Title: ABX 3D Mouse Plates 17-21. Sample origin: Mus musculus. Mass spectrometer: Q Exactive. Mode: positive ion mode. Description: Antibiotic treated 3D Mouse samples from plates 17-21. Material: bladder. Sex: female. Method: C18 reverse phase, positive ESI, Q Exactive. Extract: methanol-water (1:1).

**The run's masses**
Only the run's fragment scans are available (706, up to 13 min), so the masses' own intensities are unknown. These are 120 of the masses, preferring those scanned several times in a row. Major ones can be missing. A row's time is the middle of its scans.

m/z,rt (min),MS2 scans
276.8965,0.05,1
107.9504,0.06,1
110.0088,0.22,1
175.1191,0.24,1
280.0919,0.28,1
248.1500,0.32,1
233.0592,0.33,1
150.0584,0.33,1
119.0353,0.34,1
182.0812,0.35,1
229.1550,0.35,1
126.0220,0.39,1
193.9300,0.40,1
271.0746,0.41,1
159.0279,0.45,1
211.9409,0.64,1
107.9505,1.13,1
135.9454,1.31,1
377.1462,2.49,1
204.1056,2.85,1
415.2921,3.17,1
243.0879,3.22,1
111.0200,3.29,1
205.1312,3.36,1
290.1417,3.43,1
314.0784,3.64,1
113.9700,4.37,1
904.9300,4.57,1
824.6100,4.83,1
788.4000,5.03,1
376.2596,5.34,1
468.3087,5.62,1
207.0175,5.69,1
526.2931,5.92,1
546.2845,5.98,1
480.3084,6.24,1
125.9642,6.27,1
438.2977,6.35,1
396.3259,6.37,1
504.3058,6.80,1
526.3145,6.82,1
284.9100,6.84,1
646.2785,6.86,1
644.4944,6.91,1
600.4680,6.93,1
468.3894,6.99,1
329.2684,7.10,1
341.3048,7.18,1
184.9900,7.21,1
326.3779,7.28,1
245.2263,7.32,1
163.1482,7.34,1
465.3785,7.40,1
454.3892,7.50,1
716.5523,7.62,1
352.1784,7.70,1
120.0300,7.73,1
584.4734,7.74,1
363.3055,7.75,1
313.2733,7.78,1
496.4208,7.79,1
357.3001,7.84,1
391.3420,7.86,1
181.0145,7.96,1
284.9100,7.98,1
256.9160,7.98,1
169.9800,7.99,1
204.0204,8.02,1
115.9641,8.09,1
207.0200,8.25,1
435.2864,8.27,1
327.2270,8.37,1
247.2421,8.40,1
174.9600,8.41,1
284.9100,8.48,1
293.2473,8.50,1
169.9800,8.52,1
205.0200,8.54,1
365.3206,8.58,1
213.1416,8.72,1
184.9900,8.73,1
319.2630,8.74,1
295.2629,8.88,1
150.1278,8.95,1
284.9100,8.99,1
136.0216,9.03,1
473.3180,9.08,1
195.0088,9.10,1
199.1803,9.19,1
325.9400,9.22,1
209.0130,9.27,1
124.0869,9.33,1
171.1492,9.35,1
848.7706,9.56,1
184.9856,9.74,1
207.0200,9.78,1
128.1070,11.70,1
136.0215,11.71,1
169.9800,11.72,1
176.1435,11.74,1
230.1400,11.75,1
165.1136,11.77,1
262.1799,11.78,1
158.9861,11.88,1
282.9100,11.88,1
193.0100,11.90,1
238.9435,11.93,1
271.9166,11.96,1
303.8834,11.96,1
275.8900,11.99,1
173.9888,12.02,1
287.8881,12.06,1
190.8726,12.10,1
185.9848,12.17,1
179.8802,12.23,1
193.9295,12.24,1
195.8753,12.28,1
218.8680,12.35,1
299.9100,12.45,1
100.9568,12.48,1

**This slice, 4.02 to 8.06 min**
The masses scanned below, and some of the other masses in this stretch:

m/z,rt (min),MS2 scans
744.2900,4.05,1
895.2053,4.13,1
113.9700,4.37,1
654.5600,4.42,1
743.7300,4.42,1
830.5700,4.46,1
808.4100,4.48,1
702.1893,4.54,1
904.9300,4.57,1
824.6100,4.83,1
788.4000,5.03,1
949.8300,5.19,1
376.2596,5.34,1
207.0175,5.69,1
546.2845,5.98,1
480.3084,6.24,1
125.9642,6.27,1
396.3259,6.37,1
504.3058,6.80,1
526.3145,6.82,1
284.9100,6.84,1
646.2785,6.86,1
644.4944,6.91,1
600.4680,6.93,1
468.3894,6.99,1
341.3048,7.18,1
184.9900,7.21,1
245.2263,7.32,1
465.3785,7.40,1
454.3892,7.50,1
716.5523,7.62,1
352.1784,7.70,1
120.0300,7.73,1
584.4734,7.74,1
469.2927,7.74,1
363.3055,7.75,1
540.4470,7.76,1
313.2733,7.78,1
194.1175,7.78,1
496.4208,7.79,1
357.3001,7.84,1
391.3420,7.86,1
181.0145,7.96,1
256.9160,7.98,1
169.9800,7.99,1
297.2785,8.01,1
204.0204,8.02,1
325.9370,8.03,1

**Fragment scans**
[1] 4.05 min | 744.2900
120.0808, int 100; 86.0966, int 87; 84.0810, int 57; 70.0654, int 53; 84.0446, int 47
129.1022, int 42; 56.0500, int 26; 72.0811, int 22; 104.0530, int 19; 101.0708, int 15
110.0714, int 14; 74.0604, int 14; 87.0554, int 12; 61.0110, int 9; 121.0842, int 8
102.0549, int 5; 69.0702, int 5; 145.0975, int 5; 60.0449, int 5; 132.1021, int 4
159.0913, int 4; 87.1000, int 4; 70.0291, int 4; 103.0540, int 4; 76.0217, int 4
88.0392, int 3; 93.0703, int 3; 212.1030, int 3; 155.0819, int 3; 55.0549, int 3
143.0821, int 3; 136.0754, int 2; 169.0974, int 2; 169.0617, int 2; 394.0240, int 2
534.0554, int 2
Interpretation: Small ions: 120.0808 C8H10N+, 86.0966 C5H12N+, 84.0810 C5H10N+, 84.0446 C4H6NO+, 70.0654 C4H8N+. Possible markers: 120.0808 (phenylalanine immonium), 86.0966 (leucine or isoleucine immonium), 84.0810 (lysine or pipecolate immonium). Formula: undetermined. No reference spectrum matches.

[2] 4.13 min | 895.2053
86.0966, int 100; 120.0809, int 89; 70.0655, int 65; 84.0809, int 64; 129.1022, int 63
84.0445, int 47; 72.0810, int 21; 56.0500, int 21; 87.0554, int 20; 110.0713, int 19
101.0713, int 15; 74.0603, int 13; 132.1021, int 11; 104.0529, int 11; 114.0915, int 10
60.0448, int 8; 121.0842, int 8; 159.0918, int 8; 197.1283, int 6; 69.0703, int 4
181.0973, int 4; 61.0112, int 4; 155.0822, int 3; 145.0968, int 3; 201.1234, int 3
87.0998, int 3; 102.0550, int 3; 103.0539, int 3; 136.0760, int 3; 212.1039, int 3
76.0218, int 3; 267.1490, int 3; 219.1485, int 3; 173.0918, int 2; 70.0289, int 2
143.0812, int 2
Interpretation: Small ions: 129.1022 C6H13N2O+, 120.0809 C8H10N+, 86.0966 C5H12N+, 84.0809 C5H10N+, 70.0655 C4H8N+. Possible markers: 120.0809 (phenylalanine immonium), 86.0966 (leucine or isoleucine immonium), 84.0809 (lysine or pipecolate immonium). Formula: undetermined. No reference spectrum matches.

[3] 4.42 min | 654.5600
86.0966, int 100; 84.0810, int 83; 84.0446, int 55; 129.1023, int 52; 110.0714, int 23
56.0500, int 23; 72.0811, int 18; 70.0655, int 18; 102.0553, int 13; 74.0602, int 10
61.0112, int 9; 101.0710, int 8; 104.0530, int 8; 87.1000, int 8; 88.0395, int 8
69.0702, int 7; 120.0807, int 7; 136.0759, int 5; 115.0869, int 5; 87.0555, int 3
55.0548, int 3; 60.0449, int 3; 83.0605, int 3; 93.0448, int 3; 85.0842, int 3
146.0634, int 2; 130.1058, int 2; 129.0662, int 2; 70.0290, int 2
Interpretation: Small ions: 129.1023 C6H13N2O+, 110.0714 C5H8N3+, 86.0966 C5H12N+, 84.0810 C5H10N+, 84.0446 C4H6NO+. Possible markers: 110.0714 (histidine immonium), 86.0966 (leucine or isoleucine immonium), 84.0810 (lysine or pipecolate immonium). Candidate ion formulas, none certain: C38H76N3O3S+, score 0.08. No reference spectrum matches.

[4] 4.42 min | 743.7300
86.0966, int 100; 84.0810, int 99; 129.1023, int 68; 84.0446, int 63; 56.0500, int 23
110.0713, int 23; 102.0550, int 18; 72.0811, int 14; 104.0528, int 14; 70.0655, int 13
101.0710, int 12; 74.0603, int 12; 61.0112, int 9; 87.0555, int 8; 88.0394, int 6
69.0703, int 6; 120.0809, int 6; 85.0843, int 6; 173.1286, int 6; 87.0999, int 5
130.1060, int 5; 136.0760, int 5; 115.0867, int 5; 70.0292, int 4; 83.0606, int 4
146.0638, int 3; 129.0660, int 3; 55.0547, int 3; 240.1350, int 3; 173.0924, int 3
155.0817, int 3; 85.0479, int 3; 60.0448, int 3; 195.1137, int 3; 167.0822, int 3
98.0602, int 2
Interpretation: Small ions: 129.1023 C6H13N2O+, 86.0966 C5H12N+, 84.0810 C5H10N+, 84.0446 C4H6NO+, 56.0500 C3H6N+. Possible markers: 86.0966 (leucine or isoleucine immonium), 84.0810 (lysine or pipecolate immonium), 84.0446 (glutamate or glutamine fragment). Formula: undetermined. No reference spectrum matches.

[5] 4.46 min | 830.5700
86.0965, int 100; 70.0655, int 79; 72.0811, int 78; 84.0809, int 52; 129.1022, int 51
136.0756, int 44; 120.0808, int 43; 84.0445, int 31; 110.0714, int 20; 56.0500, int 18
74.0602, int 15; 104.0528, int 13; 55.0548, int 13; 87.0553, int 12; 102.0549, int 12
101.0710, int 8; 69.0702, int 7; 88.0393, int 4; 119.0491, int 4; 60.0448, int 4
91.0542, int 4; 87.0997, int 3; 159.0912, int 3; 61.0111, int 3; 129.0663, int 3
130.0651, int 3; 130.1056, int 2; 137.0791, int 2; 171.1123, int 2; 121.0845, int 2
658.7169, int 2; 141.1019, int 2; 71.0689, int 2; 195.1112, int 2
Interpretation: Small ions: 129.1022 C6H13N2O+, 86.0965 C5H12N+, 84.0809 C5H10N+, 72.0811 C4H10N+, 70.0655 C4H8N+. Possible markers: 86.0965 (leucine or isoleucine immonium), 84.0809 (lysine or pipecolate immonium), 70.0655 (proline immonium). Formula: undetermined. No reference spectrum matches.

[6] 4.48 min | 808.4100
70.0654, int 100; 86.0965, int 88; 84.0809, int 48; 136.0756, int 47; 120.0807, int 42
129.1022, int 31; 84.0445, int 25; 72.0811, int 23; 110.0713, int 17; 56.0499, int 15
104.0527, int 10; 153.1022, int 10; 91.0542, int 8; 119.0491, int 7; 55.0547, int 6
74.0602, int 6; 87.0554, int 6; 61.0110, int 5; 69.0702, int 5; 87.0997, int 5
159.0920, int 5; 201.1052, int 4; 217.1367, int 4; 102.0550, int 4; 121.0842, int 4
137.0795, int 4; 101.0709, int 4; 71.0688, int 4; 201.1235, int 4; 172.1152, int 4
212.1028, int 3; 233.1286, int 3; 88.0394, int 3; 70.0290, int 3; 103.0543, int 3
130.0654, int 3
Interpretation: Small ions: 136.0756 C8H10NO+, 120.0807 C8H10N+, 86.0965 C5H12N+, 84.0809 C5H10N+, 70.0654 C4H8N+. Possible markers: 136.0756 (tyrosine immonium), 120.0807 (phenylalanine immonium), 86.0965 (leucine or isoleucine immonium). Formula: undetermined. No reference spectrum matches.

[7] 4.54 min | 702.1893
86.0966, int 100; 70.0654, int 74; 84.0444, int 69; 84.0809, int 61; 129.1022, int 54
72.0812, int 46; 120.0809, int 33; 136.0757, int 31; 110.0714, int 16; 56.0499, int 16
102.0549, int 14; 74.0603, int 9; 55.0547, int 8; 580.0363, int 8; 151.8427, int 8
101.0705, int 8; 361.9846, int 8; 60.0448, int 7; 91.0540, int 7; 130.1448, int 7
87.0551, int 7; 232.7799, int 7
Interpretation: Small ions: 129.1022 C6H13N2O+, 86.0966 C5H12N+, 84.0809 C5H10N+, 84.0444 C4H6NO+, 70.0654 C4H8N+. Possible markers: 86.0966 (leucine or isoleucine immonium), 84.0809 (lysine or pipecolate immonium), 84.0444 (glutamate or glutamine fragment). Formula: undetermined. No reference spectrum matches.

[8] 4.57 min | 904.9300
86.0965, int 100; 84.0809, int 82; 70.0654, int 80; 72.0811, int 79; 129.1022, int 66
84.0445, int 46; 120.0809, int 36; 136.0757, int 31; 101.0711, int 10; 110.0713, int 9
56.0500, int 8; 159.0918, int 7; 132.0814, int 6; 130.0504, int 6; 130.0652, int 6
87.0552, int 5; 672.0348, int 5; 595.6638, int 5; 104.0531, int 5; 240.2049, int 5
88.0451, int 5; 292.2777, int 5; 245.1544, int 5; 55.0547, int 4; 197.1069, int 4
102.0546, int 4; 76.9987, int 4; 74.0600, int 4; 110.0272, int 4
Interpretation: Small ions: 129.1022 C6H13N2O+, 86.0965 C5H12N+, 84.0809 C5H10N+, 72.0811 C4H10N+, 70.0654 C4H8N+. Possible markers: 86.0965 (leucine or isoleucine immonium), 84.0809 (lysine or pipecolate immonium), 70.0654 (proline immonium). Formula: undetermined. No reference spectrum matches.

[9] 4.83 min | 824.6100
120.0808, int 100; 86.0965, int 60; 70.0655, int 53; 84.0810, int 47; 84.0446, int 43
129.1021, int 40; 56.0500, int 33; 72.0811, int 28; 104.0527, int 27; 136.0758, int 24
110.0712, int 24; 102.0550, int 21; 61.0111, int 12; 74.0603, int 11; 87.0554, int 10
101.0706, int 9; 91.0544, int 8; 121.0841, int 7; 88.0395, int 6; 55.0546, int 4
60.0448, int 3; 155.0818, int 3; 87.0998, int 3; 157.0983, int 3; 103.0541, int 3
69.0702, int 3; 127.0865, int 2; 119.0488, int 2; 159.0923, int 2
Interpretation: Small ions: 120.0808 C8H10N+, 86.0965 C5H12N+, 84.0810 C5H10N+, 84.0446 C4H6NO+, 70.0655 C4H8N+. Possible markers: 120.0808 (phenylalanine immonium), 86.0965 (leucine or isoleucine immonium), 84.0810 (lysine or pipecolate immonium). Formula: undetermined. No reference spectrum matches.

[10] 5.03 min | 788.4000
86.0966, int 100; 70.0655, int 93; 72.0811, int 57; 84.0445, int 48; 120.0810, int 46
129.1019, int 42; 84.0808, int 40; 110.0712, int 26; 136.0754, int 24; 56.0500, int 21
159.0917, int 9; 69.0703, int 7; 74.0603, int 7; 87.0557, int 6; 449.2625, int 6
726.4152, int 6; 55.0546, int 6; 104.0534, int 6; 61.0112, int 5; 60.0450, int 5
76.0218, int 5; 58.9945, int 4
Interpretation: Small ions: 120.0810 C8H10N+, 86.0966 C5H12N+, 84.0445 C4H6NO+, 72.0811 C4H10N+, 70.0655 C4H8N+. Possible markers: 120.0810 (phenylalanine immonium), 86.0966 (leucine or isoleucine immonium), 84.0445 (glutamate or glutamine fragment). Formula: undetermined. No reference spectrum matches.

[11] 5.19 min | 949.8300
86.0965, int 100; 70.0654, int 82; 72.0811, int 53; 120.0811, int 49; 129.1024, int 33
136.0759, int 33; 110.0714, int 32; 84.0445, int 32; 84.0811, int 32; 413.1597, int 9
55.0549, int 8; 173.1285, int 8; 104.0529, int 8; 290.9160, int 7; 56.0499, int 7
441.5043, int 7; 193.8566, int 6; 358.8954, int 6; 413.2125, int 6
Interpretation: Small ions: 129.1024 C6H13N2O+, 120.0811 C8H10N+, 86.0965 C5H12N+, 72.0811 C4H10N+, 70.0654 C4H8N+. Possible markers: 120.0811 (phenylalanine immonium), 86.0965 (leucine or isoleucine immonium), 70.0654 (proline immonium). Formula: undetermined. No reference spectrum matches.

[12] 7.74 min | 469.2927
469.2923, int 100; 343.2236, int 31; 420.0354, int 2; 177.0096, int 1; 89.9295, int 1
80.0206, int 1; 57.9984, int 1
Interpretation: Tentative composition C27H42NaO5+. A better scan would help confirm this.

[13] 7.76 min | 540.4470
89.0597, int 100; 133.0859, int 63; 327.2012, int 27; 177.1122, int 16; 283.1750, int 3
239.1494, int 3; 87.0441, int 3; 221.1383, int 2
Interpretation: Tentatively CCCCCCCCCCCCCCOCCOCCOCCOCCOCCOCCOCCO or a related isomer (C28H58O8, [M+NH4]+).

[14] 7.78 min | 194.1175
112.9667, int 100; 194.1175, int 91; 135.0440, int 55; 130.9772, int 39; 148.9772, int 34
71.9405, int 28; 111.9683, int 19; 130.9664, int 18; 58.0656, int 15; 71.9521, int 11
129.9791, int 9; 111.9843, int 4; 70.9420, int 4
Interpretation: Mass differences fit C3H9N to 135.0440. Tentative composition C11H16NO2+. Much of the strong signal is not assigned to this ion.

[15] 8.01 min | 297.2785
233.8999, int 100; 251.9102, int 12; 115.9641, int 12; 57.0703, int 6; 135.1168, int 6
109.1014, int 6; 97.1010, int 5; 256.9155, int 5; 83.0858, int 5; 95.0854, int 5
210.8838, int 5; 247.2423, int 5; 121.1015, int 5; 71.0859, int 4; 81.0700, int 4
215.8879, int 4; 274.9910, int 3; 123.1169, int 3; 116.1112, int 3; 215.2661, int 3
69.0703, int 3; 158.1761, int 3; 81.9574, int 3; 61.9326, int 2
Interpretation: Tentative composition C19H37O2+. This spectrum alone may not be enough to confirm it. Much of the strong signal is not assigned to this ion.

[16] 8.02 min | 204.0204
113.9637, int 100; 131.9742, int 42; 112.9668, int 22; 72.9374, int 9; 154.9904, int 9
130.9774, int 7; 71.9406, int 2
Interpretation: Reads as inorganic or metal-containing ion.

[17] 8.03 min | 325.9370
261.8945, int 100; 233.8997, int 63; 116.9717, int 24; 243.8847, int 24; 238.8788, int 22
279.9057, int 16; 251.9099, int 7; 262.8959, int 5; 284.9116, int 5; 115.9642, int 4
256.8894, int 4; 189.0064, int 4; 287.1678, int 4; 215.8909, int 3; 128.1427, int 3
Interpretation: Reads as inorganic or metal-containing ion.

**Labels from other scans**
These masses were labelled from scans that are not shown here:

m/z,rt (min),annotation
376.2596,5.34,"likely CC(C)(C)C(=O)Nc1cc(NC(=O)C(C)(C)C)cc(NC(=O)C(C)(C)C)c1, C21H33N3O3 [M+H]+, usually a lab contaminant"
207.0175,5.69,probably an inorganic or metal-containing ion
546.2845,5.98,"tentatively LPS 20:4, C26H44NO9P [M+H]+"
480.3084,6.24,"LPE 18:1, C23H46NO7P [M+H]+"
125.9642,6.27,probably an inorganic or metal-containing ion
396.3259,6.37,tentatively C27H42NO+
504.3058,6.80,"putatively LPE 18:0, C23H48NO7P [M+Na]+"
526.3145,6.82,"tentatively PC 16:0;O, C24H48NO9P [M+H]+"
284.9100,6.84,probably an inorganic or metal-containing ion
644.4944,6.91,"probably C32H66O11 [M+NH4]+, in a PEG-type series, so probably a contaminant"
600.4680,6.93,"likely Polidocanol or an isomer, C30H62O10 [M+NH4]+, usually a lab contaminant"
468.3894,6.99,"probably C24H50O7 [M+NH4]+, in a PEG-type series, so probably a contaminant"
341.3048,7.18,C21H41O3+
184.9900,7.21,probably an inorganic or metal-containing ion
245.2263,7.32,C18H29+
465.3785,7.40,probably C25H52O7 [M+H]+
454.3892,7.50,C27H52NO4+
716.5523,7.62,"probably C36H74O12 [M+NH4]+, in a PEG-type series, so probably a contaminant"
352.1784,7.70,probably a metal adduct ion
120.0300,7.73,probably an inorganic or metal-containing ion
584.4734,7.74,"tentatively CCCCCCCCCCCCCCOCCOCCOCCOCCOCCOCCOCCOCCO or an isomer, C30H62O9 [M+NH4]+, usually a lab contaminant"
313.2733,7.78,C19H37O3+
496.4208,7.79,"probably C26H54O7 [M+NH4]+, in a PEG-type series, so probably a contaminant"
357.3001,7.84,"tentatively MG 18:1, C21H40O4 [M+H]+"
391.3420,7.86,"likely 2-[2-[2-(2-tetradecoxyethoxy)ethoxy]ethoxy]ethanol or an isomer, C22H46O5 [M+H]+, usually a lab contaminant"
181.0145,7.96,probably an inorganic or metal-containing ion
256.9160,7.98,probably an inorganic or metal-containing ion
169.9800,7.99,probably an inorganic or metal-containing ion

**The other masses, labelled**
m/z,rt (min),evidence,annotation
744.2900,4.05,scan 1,not assigned
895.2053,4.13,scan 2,not assigned
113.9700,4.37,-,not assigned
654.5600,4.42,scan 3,not assigned
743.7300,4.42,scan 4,not assigned
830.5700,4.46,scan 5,not assigned
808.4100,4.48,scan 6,not assigned
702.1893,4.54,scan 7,not assigned
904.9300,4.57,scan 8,not assigned
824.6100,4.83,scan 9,not assigned
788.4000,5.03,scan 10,not assigned
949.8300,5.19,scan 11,not assigned
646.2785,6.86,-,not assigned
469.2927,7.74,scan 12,tentatively C27H42NaO5+
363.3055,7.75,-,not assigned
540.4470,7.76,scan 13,"tentatively CCCCCCCCCCCCCCOCCOCCOCCOCCOCCOCCOCCO or an isomer, C28H58O8 [M+NH4]+, usually a lab contaminant"
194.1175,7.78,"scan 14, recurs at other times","tentatively C11H16NO2+ (the spectrum may be mixed) (perhaps background, or a peak's tail)"
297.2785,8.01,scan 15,tentatively C19H37O2+ (the spectrum may be mixed)
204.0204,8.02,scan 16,probably an inorganic or metal-containing ion
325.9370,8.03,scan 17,probably an inorganic or metal-containing ion